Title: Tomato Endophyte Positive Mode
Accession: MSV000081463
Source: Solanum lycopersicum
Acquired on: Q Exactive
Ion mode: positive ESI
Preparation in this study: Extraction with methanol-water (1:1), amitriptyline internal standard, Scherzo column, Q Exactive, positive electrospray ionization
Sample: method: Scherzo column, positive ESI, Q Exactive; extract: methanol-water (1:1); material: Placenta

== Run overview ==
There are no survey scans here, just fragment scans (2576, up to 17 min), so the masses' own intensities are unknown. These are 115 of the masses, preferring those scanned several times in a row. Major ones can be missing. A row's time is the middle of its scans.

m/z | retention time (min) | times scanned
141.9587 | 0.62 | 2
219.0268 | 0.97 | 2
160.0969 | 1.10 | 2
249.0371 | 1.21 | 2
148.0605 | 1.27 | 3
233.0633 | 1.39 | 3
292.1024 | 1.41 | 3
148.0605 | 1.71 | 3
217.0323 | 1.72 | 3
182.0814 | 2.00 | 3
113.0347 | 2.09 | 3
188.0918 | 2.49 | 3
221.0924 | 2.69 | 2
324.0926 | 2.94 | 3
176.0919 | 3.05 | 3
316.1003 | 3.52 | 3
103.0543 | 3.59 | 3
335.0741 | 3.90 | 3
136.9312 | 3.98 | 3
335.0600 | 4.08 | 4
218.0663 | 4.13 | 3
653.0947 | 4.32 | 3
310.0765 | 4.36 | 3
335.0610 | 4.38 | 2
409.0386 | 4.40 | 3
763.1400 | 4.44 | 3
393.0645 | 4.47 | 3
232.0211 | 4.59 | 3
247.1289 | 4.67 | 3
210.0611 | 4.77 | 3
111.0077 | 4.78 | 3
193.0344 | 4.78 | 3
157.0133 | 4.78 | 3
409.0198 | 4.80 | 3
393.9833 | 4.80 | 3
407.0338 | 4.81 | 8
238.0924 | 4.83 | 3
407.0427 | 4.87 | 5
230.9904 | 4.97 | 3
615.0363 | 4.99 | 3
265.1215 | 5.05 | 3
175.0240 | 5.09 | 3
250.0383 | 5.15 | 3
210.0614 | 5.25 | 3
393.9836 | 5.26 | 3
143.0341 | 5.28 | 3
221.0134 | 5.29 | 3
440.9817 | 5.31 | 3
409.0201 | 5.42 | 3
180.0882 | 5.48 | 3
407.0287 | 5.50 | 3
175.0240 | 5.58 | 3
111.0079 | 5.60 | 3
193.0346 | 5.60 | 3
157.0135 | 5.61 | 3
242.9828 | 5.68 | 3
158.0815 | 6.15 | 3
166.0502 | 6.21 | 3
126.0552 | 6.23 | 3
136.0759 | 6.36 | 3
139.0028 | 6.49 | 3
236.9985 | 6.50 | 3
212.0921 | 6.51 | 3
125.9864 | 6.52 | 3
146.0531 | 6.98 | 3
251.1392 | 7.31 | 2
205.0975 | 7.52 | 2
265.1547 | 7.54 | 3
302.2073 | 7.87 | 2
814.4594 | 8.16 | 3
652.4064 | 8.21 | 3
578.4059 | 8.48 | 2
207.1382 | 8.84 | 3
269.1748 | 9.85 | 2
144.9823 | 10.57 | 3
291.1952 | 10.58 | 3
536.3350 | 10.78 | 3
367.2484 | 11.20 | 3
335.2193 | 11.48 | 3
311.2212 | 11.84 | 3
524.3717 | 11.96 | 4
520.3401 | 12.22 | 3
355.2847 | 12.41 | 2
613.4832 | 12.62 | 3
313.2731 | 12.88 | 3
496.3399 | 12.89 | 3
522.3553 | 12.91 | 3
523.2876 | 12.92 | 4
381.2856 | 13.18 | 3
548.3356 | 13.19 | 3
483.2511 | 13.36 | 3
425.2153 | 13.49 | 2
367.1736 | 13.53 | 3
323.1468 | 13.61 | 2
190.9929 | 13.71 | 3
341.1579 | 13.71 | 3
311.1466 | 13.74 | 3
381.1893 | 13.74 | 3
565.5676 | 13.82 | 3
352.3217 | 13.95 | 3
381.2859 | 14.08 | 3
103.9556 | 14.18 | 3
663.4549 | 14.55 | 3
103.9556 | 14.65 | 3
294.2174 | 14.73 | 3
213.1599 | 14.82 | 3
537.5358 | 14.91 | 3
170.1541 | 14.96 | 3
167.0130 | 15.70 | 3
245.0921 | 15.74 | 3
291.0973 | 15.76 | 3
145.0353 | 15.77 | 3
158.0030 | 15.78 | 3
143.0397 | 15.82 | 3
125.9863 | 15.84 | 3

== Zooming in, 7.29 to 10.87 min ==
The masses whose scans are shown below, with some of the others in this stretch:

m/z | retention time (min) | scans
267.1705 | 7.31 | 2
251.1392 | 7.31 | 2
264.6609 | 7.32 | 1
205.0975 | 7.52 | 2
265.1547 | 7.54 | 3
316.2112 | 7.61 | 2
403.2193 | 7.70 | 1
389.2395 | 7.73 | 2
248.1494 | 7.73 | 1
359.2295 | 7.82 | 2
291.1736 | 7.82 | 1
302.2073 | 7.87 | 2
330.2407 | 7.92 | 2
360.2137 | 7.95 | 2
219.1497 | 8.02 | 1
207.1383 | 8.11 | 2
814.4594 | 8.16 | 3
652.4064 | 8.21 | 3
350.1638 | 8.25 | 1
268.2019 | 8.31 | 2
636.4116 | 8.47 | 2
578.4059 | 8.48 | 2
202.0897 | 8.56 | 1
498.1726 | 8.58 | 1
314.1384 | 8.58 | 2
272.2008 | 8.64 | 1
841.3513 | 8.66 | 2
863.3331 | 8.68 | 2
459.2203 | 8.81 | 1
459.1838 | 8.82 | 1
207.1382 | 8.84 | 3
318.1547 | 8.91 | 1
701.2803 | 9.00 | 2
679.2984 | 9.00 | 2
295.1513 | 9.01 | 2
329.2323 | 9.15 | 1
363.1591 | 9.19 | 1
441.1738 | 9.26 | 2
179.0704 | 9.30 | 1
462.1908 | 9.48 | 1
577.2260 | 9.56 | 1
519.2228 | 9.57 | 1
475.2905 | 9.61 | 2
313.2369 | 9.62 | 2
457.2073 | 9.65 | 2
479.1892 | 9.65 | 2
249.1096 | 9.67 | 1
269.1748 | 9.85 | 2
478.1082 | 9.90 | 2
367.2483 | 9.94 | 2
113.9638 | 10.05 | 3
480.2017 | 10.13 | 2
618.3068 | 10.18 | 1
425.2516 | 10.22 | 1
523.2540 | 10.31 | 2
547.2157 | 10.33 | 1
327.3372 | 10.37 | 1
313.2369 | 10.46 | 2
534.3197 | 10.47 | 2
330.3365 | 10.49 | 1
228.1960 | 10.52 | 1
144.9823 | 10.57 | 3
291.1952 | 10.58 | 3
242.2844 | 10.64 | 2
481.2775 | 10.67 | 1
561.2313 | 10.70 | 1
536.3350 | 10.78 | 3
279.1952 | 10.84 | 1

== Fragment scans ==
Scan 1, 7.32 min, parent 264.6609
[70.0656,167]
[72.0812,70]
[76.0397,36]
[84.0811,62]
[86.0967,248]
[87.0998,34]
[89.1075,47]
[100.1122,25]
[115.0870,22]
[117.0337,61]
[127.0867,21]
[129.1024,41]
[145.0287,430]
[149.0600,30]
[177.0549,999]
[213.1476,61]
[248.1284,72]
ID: Formula: undetermined. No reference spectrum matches.

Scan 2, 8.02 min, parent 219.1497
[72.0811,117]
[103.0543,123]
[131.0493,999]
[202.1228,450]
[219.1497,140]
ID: Composition C13H19N2O+; not identified further. Confidence 1.00.
Peak assignments: 219.1497 precursor | 202.1228 C13H16NO+ (loss of NH3) | 131.0493 C9H7O+ (loss of C4H12N2) | 103.0543 C8H7+ | 72.0811 C4H10N+

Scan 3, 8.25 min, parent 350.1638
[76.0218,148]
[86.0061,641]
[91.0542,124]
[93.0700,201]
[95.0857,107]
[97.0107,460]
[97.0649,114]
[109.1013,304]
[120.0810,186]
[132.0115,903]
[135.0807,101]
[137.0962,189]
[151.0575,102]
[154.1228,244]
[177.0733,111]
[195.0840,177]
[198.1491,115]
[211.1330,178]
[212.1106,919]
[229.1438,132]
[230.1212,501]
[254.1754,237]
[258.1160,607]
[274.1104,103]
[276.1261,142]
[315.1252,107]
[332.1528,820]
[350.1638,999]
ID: C15H28NO6S+; most likely C15H27NO6S as [M+H]+. No structure assigned. Confidence 0.90.
Structure candidates for C15H27NO6S [M+H]+, most likely first: O=C(CCCCCCCC1NC(C(=O)O)CS1)OCC(O)CO (in silico) (0.21) | something else (0.79)
Peak assignments: 350.1638 precursor | 332.1528 C15H26NO5S+ (loss of H2O) | 315.1252 C15H23O5S+ (loss of H2O + NH3) | 276.1261 C12H22NO4S+ (loss of C3H6O2) | 274.1104 C12H20NO4S+ (loss of C3H8O2) | 258.1160 C12H20NO3S+ (loss of C3H8O3) | 254.1754 C14H24NO3+ (loss of CH4O3S) | 230.1212 C11H20NO2S+ | 229.1438 C12H21O4+ | 212.1106 C11H18NOS+ | 211.1330 C12H19O3+ | 198.1491 C11H20NO2+ | 177.0733 C11H13S+ | 154.1228 C9H16NO+ | 151.0575 C9H11S+ | 137.0962 C9H13O+ | 135.0807 C9H11O+ | 132.0115 C4H6NO2S+ | 120.0810 C8H10N+ | 109.1013 C8H13+ | 97.0649 C6H9O+ | 97.0107 C5H5S+ | 95.0857 C7H11+ | 93.0700 C7H9+ | 91.0542 C7H7+ | 86.0061 C3H4NS+ | 76.0218 C2H6NS+

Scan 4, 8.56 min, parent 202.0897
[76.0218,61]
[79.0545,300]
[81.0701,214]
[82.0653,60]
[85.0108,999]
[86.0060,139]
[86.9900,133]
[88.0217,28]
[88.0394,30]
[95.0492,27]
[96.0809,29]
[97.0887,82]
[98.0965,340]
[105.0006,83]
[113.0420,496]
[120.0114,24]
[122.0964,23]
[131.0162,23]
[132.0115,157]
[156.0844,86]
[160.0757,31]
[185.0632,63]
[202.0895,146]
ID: Composition C9H16NO2S+; not identified further. Confidence 0.99. Class: Carboxylic acids and derivatives.
Peak assignments: 202.0895 precursor | 185.0632 C9H13O2S+ (loss of NH3) | 156.0844 C8H14NS+ (loss of CH2O2) | 132.0115 C4H6NO2S+ (loss of C5H10) | 113.0420 C6H9S+ (loss of C3H7NO2) | 105.0006 C3H5O2S+ (loss of C6H11N) | 98.0965 C6H12N+ | 86.9900 C3H3OS+ | 86.0060 C3H4NS+ | 85.0108 C4H5S+ | 82.0653 C5H8N+ | 81.0701 C6H9+ | 79.0545 C6H7+ | 76.0218 C2H6NS+

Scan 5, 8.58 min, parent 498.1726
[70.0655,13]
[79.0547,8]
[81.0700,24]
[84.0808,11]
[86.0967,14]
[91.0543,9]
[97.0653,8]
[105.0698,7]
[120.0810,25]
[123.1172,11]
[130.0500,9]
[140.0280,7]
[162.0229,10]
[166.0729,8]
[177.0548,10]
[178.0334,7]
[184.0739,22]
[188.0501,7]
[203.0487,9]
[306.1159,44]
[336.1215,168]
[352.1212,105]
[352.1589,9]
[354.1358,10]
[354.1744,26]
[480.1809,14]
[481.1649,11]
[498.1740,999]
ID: C24H29NNaO9+; most likely C24H29NO9 as [M+Na]+. No structure assigned. Confidence 0.88. Class: Organooxygen compounds. This ion alone may not settle the call.
Peak assignments: 498.1740 precursor | 336.1215 C18H19NNaO4+ | 306.1159 C10H21NNaO8+ | 177.0548 C10H9O3+ | 130.0500 C5H8NO3+ | 123.1172 C9H15+ | 120.0810 C8H10N+ | 105.0698 C8H9+ | 97.0653 C6H9O+ | 91.0543 C7H7+ | 86.0967 C5H12N+ | 84.0808 C5H10N+ | 81.0700 C6H9+ | 79.0547 C6H7+ | 70.0655 C4H8N+

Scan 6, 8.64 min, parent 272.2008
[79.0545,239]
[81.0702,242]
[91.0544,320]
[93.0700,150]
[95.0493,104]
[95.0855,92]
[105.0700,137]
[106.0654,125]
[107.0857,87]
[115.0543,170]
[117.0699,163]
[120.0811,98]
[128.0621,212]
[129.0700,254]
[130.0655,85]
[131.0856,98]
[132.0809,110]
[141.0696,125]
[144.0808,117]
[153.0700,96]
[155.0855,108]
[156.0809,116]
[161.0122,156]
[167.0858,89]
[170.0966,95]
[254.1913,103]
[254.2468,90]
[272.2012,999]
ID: Best ion formula, uncertain: C18H26NO+. Confidence 0.53.
Peak assignments: 272.2012 precursor | 254.1913 C18H24N+ (loss of H2O) | 170.0966 C12H12N+ | 156.0809 C11H10N+ | 155.0855 C12H11+ | 144.0808 C10H10N+ | 141.0696 C11H9+ | 132.0809 C9H10N+ | 131.0856 C10H11+ | 130.0655 C9H8N+ | 129.0700 C10H9+ | 128.0621 C10H8+• | 120.0811 C8H10N+ | 117.0699 C9H9+ | 115.0543 C9H7+ | 107.0857 C8H11+ | 106.0654 C7H8N+ | 105.0700 C8H9+ | 95.0855 C7H11+ | 95.0493 C6H7O+ | 93.0700 C7H9+ | 91.0544 C7H7+ | 81.0702 C6H9+ | 79.0545 C6H7+

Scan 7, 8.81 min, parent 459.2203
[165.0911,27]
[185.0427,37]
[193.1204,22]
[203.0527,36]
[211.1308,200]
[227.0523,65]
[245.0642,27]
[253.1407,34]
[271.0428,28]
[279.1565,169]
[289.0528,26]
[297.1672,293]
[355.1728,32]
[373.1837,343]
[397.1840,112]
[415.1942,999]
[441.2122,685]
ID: C20H36NaO10+; most likely C20H36O10 as [M+Na]+. No structure assigned. Confidence 0.96.
Peak assignments: 415.1942 C18H32NaO9+ (loss of C2H4O) | 397.1840 C18H30NaO8+ (loss of C2H6O2) | 373.1837 C16H30NaO8+ (loss of C4H6O2) | 297.1672 C14H26NaO5+ | 279.1565 C14H24NaO4+ | 227.0523 C8H12NaO6+ | 211.1308 C10H20NaO3+

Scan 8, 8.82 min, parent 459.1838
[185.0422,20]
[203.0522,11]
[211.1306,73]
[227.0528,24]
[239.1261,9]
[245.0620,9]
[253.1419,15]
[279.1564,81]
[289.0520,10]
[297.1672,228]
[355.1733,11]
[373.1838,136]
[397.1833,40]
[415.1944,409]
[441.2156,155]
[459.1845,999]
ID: C19H32NaO11+; most likely C19H32O11 as [M+Na]+. No structure assigned. Confidence 0.98.
Peak assignments: 459.1845 precursor | 415.1944 C18H32NaO9+ (loss of CO2) | 397.1833 C18H30NaO8+ (loss of CH2O3) | 373.1838 C16H30NaO8+ (loss of C3H2O3) | 297.1672 C14H26NaO5+ | 279.1564 C14H24NaO4+ | 227.0528 C8H12NaO6+ | 211.1306 C10H20NaO3+ | 185.0422 C6H10NaO5+

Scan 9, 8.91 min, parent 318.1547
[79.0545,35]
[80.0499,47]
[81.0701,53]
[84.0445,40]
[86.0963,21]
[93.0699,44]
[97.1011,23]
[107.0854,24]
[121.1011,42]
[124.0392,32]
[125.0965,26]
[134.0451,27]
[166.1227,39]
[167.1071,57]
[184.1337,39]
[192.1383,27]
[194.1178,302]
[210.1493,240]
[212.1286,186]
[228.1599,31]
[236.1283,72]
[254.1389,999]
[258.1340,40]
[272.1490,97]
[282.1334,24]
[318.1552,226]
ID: Composition C14H24NO7+; not identified further. Confidence 1.00.
Peak assignments: 318.1552 precursor | 272.1490 C13H22NO5+ (loss of CH2O2) | 258.1340 C12H20NO5+ (loss of C2H4O2) | 254.1389 C13H20NO4+ (loss of CH2O2 + H2O) | 236.1283 C13H18NO3+ | 212.1286 C11H18NO3+ | 210.1493 C12H20NO2+ | 194.1178 C11H16NO2+ | 167.1071 C10H15O2+ | 121.1011 C9H13+ | 93.0699 C7H9+ | 84.0445 C4H6NO+ | 81.0701 C6H9+ | 80.0499 C5H6N+

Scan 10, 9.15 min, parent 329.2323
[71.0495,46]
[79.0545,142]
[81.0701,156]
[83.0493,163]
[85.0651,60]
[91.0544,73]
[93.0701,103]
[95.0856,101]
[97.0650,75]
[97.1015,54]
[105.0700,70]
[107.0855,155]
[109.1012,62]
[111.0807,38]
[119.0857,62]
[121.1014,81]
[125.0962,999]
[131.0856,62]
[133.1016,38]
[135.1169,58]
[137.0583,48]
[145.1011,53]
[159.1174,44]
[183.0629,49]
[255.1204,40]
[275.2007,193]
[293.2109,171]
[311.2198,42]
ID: Composition C18H33O5+; not identified further. Confidence 1.00.
Peak assignments: 293.2109 C18H29O3+ (loss of 2 H2O) | 275.2007 C18H27O2+ (loss of 3 H2O) | 159.1174 C12H15+ | 145.1011 C11H13+ | 135.1169 C10H15+ | 131.0856 C10H11+ | 125.0962 C8H13O+ | 121.1014 C9H13+ | 119.0857 C9H11+ | 109.1012 C8H13+ | 107.0855 C8H11+ | 105.0700 C8H9+ | 97.1015 C7H13+ | 97.0650 C6H9O+ | 95.0856 C7H11+ | 93.0701 C7H9+ | 91.0544 C7H7+ | 85.0651 C5H9O+ | 83.0493 C5H7O+ | 81.0701 C6H9+ | 79.0545 C6H7+ | 71.0495 C4H7O+

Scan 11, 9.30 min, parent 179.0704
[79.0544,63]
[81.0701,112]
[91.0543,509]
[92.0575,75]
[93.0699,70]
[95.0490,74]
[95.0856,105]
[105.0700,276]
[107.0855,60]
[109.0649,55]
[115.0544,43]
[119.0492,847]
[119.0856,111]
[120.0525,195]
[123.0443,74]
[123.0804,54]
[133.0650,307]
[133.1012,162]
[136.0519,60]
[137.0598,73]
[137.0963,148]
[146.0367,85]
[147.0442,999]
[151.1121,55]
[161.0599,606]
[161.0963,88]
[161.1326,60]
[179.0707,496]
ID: C10H10O3, [M+H]+: Coniferyl aldehyde or an isomer (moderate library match). C(=O)C=Cc1ccc(O)c(OC)c1.
Peak assignments: 179.0707 precursor | 161.0599 C10H9O2+ (loss of H2O) | 147.0442 C9H7O2+ (loss of CH4O) | 137.0598 C8H9O2+ (loss of C2H2O) | 133.0650 C9H9O+ (loss of CH2O2) | 123.0804 C8H11O+ (loss of C2O2) | 123.0443 C7H7O2+ (loss of C3H4O) | 119.0492 C8H7O+ (loss of C2H4O2) | 115.0544 C9H7+ (loss of CH2O2 + H2O) | 109.0649 C7H9O+ (loss of C3H2O2) | 105.0700 C8H9+ (loss of C2H2O3) | 95.0856 C7H11+ (loss of C3O3) | 95.0490 C6H7O+ (loss of C4H4O2) | 93.0699 C7H9+ (loss of C3H2O3) | 91.0543 C7H7+ (loss of C3H4O3) | 79.0544 C6H7+

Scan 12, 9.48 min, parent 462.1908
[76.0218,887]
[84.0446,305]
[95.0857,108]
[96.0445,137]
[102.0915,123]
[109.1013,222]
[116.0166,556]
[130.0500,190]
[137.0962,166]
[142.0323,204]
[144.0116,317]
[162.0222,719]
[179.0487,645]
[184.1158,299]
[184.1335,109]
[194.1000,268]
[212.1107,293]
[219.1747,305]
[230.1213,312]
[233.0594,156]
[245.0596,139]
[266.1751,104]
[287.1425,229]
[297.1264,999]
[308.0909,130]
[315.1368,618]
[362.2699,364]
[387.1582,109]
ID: C19H32N3O8S+; most likely C19H31N3O8S as [M+H]+. No structure assigned. Confidence 0.92.
Structure candidates for C19H31N3O8S [M+H]+, most likely first: CCCCCC(O)C=C(C=O)NC(CCC(=O)NC(CS)C(=O)NCC(=O)O)C(=O)O (0.19) | something else (0.81)
Peak assignments: 387.1582 C17H27N2O6S+ (loss of C2H5NO2) | 315.1368 C14H23N2O4S+ | 308.0909 C10H18N3O6S+ | 297.1264 C14H21N2O3S+ | 287.1425 C13H23N2O3S+ | 266.1751 C15H24NO3+ | 230.1213 C11H20NO2S+ | 219.1747 C15H23O+ | 212.1107 C11H18NOS+ | 194.1000 C11H16NS+ | 184.1335 C10H18NO2+ | 184.1158 C10H18NS+ | 162.0222 C5H8NO3S+ | 144.0116 C5H6NO2S+ | 142.0323 C6H8NOS+ | 137.0962 C9H13O+ | 130.0500 C5H8NO3+ | 116.0166 C4H6NOS+ | 109.1013 C8H13+ | 102.0915 C5H12NO+ | 96.0445 C5H6NO+ | 95.0857 C7H11+ | 84.0446 C4H6NO+ | 76.0218 C2H6NS+

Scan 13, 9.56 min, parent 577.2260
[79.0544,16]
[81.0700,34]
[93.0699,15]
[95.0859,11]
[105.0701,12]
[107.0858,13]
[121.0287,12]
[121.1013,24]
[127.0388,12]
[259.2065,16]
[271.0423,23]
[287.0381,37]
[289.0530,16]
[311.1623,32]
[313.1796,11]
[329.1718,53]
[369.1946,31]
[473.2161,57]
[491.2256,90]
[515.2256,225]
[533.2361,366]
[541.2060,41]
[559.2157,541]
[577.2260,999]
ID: Best ion formula, uncertain: C27H38NaO12+. Confidence 0.57.
Peak assignments: 577.2260 precursor | 559.2157 C27H36NaO11+ (loss of H2O) | 533.2361 C26H38NaO10+ (loss of CO2) | 515.2256 C26H36NaO9+ (loss of CH2O3) | 491.2256 C24H36NaO9+ (loss of C3H2O3) | 329.1718 C18H26NaO4+ | 311.1623 C18H24NaO3+ | 287.0381 C9H12NaO9+ | 271.0423 C9H12NaO8+ | 121.1013 C9H13+ | 81.0700 C6H9+

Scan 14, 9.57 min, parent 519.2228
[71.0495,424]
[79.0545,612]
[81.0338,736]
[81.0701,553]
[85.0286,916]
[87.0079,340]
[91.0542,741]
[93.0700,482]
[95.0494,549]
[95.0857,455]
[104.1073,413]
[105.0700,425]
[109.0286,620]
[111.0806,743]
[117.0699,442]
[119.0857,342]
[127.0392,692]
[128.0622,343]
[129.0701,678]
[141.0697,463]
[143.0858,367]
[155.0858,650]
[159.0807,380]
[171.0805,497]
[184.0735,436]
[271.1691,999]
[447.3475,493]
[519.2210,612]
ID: By mass alone: 155.0858 C12H11+, 143.0858 C11H11+, 141.0697 C11H9+, 129.0701 C10H9+, 127.0392 C6H7O3+, 119.0857 C9H11+, 117.0699 C9H9+, 111.0806 C7H11O+, 109.0286 C6H5O2+, 105.0700 C8H9+, 104.1073 C5H14NO+, 95.0857 C7H11+, 95.0494 C6H7O+, 93.0700 C7H9+, 91.0542 C7H7+, 87.0079 C3H3O3+, 85.0286 C4H5O2+, 81.0701 C6H9+, 81.0338 C5H5O+, 79.0545 C6H7+, 71.0495 C4H7O+. Formula: undetermined. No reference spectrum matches.

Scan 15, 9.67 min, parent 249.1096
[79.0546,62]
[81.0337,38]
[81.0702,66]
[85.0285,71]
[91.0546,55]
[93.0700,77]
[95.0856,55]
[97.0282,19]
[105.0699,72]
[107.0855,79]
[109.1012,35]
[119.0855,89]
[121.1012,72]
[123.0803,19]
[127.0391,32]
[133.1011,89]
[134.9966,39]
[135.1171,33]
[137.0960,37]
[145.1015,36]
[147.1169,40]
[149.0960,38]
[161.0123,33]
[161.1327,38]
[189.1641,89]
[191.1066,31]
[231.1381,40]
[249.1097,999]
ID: Composition C12H18NaO4+; not identified further. This ion alone may not settle the call. Confidence 0.98.
Peak assignments: 249.1097 precursor | 191.1066 C12H15O2+ | 149.0960 C10H13O+ | 147.1169 C11H15+ | 145.1015 C11H13+ | 137.0960 C9H13O+ | 135.1171 C10H15+ | 133.1011 C10H13+ | 127.0391 C6H7O3+ | 123.0803 C8H11O+ | 121.1012 C9H13+ | 119.0855 C9H11+ | 109.1012 C8H13+ | 107.0855 C8H11+ | 105.0699 C8H9+ | 97.0282 C5H5O2+ | 95.0856 C7H11+ | 93.0700 C7H9+ | 91.0546 C7H7+ | 85.0285 C4H5O2+ | 81.0702 C6H9+ | 81.0337 C5H5O+ | 79.0546 C6H7+

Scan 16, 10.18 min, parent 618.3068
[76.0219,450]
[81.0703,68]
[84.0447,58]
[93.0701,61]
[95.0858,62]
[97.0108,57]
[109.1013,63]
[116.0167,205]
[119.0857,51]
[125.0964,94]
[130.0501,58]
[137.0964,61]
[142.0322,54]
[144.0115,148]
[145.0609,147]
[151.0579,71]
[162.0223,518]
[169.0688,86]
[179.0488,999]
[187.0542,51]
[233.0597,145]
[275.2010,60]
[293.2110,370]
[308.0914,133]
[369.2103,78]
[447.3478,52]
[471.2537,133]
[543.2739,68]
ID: Best ion formula, uncertain: C28H48N3O10S+. Confidence 0.56.
Peak assignments: 543.2739 C26H43N2O8S+ (loss of C2H5NO2) | 471.2537 C23H39N2O6S+ | 369.2103 C20H33O4S+ | 293.2110 C18H29O3+ | 275.2010 C18H27O2+ | 169.0688 C9H13OS+ | 162.0223 C5H8NO3S+ | 151.0579 C9H11S+ | 145.0609 C5H9N2O3+ | 144.0115 C5H6NO2S+ | 142.0322 C6H8NOS+ | 137.0964 C9H13O+ | 130.0501 C5H8NO3+ | 125.0964 C8H13O+ | 119.0857 C9H11+ | 116.0167 C4H6NOS+ | 109.1013 C8H13+ | 97.0108 C5H5S+ | 95.0858 C7H11+ | 93.0701 C7H9+ | 84.0447 C4H6NO+ | 81.0703 C6H9+ | 76.0219 C2H6NS+

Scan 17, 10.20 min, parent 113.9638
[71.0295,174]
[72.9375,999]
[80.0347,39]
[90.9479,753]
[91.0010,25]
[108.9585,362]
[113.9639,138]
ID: Reads as iron adduct ion (FeC2H4NO+). Confidence 0.97.

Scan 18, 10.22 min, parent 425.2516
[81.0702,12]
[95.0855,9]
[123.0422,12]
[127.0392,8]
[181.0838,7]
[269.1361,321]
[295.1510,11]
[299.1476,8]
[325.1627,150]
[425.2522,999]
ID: Best ion formula, uncertain: C21H38NaO7+. Confidence 0.60.
Peak assignments: 425.2522 precursor | 325.1627 C15H26NaO6+ | 269.1361 C12H22NaO5+

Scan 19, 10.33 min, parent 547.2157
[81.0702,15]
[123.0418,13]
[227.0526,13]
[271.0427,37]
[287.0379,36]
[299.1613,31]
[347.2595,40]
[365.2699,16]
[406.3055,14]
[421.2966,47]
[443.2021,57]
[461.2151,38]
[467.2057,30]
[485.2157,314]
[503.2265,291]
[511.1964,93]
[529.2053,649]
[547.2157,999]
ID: C26H36NaO11+; most likely C26H36O11 as [M+Na]+. No structure assigned. Confidence 0.98.
Peak assignments: 547.2157 precursor | 529.2053 C26H34NaO10+ (loss of H2O) | 503.2265 C25H36NaO9+ (loss of CO2) | 485.2157 C25H34NaO8+ (loss of CH2O3) | 467.2057 C25H32NaO7+ (loss of CH4O4) | 461.2151 C23H34NaO8+ (loss of C3H2O3) | 347.2595 C22H35O3+ | 299.1613 C17H24NaO3+ | 287.0379 C9H12NaO9+ | 271.0427 C9H12NaO8+

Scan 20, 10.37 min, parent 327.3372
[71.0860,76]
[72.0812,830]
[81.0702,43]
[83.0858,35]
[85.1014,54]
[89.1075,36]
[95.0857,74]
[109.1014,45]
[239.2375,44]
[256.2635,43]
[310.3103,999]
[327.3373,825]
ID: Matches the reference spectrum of palmitoylputrescine. Formula C20H42N2O, ion [M+H]+, structure C(CCCCCC)CCCCCCCCC(=O)NCCCCN. Branching and double-bond position are not determined by this spectrum.
Peak assignments: 327.3373 precursor | 310.3103 C20H40NO+ (loss of NH3) | 256.2635 C16H34NO+ (loss of C4H9N) | 239.2375 C16H31O+ (loss of C4H12N2) | 109.1014 C8H13+ | 95.0857 C7H11+ | 89.1075 C4H13N2+ | 85.1014 C6H13+ | 83.0858 C6H11+ | 81.0702 C6H9+ | 72.0812 C4H10N+ | 71.0860 C5H11+

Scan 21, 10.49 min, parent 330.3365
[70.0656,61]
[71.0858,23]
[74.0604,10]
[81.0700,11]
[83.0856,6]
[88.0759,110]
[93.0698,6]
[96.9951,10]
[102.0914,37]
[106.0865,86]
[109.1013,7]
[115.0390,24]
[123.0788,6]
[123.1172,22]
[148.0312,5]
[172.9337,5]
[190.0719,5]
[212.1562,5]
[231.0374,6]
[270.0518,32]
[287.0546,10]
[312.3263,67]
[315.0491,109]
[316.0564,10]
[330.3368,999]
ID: Composition C20H44NO2+; not identified further. Confidence 0.98.
Peak assignments: 330.3368 precursor | 312.3263 C20H42NO+ (loss of H2O) | 123.1172 C9H15+ | 109.1013 C8H13+ | 93.0698 C7H9+ | 83.0856 C6H11+ | 81.0700 C6H9+ | 71.0858 C5H11+

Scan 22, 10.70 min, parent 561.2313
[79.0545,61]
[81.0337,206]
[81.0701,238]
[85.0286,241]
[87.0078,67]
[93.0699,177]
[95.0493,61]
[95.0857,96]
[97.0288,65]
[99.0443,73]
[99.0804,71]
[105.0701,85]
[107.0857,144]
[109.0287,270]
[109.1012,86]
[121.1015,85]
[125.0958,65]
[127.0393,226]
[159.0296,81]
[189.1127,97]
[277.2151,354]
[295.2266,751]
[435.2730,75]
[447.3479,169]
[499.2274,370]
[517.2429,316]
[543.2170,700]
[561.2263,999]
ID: Precursor loses CO2 to 517.2429. By mass alone: 127.0393 C6H7O3+, 121.1015 C9H13+, 109.1012 C8H13+, 109.0287 C6H5O2+, 107.0857 C8H11+, 105.0701 C8H9+, 99.0804 C6H11O+, 99.0443 C5H7O2+, 97.0288 C5H5O2+, 95.0857 C7H11+, 95.0493 C6H7O+, 93.0699 C7H9+, 87.0078 C3H3O3+, 85.0286 C4H5O2+, 81.0701 C6H9+, 81.0337 C5H5O+, 79.0545 C6H7+. Formula: undetermined. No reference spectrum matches.

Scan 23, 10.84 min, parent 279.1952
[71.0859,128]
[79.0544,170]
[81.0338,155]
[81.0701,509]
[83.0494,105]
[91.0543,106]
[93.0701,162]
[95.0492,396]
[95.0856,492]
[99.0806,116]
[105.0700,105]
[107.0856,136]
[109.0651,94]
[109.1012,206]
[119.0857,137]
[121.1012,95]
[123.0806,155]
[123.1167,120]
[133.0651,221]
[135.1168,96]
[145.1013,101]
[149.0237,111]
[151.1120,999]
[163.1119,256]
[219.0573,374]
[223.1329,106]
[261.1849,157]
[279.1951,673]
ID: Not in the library, but it fragments like FA 18:3;O offset by -16.0313 = -CH4. Likely C17H26O3, observed as [M+H]+. The scaffold is a hypothesis.
Peak assignments: 279.1951 precursor | 261.1849 C17H25O2+ (loss of H2O) | 163.1119 C11H15O+ | 151.1120 C10H15O+ | 145.1013 C11H13+ | 135.1168 C10H15+ | 123.1167 C9H15+ | 123.0806 C8H11O+ | 121.1012 C9H13+ | 119.0857 C9H11+ | 109.1012 C8H13+ | 109.0651 C7H9O+ | 107.0856 C8H11+ | 105.0700 C8H9+ | 99.0806 C6H11O+ | 95.0856 C7H11+ | 95.0492 C6H7O+ | 93.0701 C7H9+ | 91.0543 C7H7+ | 83.0494 C5H7O+ | 81.0701 C6H9+ | 81.0338 C5H5O+ | 79.0544 C6H7+ | 71.0859 C5H11+

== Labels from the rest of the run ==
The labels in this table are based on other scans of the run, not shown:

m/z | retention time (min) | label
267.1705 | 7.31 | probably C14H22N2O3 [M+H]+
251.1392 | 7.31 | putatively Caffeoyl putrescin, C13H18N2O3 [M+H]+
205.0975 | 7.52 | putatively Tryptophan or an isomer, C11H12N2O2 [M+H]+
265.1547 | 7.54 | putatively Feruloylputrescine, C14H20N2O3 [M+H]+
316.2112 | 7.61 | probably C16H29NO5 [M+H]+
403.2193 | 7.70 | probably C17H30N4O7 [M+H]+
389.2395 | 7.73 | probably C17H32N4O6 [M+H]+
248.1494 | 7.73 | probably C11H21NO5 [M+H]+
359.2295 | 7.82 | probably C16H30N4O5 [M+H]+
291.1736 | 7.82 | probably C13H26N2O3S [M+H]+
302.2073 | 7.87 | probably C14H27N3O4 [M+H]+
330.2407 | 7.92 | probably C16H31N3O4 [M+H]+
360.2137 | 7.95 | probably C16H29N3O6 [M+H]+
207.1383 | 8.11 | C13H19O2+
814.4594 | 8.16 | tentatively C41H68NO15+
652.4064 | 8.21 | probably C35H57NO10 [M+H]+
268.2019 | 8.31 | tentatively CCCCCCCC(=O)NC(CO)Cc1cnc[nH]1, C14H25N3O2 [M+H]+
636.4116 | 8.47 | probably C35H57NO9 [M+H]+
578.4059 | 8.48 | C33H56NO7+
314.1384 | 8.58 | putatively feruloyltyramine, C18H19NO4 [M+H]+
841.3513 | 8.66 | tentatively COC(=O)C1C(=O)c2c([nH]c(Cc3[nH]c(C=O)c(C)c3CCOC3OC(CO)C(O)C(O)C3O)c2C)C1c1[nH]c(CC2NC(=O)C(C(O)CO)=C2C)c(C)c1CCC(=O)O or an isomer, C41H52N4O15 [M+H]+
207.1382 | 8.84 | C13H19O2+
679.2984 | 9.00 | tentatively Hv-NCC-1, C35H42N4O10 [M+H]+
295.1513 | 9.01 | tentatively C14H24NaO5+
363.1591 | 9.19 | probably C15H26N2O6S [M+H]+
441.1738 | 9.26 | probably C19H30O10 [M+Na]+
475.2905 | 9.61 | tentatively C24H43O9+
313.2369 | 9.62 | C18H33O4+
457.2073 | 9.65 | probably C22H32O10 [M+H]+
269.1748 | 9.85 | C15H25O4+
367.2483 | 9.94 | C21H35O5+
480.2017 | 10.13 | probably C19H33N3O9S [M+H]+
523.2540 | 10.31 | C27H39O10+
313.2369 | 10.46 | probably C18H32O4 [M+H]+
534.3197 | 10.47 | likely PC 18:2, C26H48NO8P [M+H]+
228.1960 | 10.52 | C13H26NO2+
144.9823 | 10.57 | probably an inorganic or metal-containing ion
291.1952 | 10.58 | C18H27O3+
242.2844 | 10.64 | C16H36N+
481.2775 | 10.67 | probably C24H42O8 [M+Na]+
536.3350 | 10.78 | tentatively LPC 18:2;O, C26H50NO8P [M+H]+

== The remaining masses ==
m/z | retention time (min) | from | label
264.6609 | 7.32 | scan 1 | not assigned
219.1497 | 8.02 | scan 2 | C13H19N2O+
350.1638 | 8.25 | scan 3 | probably C15H27NO6S [M+H]+
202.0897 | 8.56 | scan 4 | C9H16NO2S+
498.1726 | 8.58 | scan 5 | probably C24H29NO9 [M+Na]+
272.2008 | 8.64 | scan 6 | tentatively C18H26NO+
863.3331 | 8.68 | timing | probably [M+Na]+ of the molecule that gives 841.3513 (C41H52N4O15)
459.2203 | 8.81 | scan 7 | probably C20H36O10 [M+Na]+
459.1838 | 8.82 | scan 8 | probably C19H32O11 [M+Na]+
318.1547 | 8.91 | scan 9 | C14H24NO7+
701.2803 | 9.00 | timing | probably [M+Na]+ of the molecule that gives 679.2984 (tentatively Hv-NCC-1)
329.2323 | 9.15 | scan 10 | C18H33O5+
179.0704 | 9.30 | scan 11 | tentatively Coniferyl aldehyde or an isomer, C10H10O3 [M+H]+
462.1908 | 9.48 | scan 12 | probably C19H31N3O8S [M+H]+
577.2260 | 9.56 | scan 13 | tentatively C27H38NaO12+
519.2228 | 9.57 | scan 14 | not assigned
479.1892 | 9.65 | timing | probably [M+Na]+ of the molecule that gives 457.2073 (C22H32O10)
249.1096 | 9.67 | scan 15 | probably C12H18NaO4+
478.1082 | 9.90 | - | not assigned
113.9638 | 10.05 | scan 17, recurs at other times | probably an iron adduct ion (perhaps background, or a peak's tail)
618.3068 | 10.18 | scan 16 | tentatively C28H48N3O10S+
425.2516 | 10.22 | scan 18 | tentatively C21H38NaO7+
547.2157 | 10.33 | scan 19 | probably C26H36O11 [M+Na]+
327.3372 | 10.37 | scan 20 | putatively palmitoylputrescine or an isomer, C20H42N2O [M+H]+
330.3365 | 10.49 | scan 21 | C20H44NO2+
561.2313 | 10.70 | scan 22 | not assigned
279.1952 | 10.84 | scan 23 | probably C17H26O3 [M+H]+

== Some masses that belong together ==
- At 8.66 min, 2 masses probably come from one molecule, tentatively COC(=O)C1C(=O)c2c([nH]c(Cc3[nH]c(C=O)c(C)c3CCOC3OC(CO)C(O)C(O)C3O)c2C)C1c1[nH]c(CC2NC(=O)C(C(O)CO)=C2C)c(C)c1CCC(=O)O or an isomer (C41H52N4O15): 841.3513 [M+H]+ and 863.3331 [M+Na]+.
- At 9.00 min, 2 masses probably come from one molecule, tentatively Hv-NCC-1 (C35H42N4O10): 679.2984 [M+H]+ and 701.2803 [M+Na]+.
- At 9.65 min, 2 masses probably come from one molecule, C22H32O10: 457.2073 [M+H]+ and 479.1892 [M+Na]+.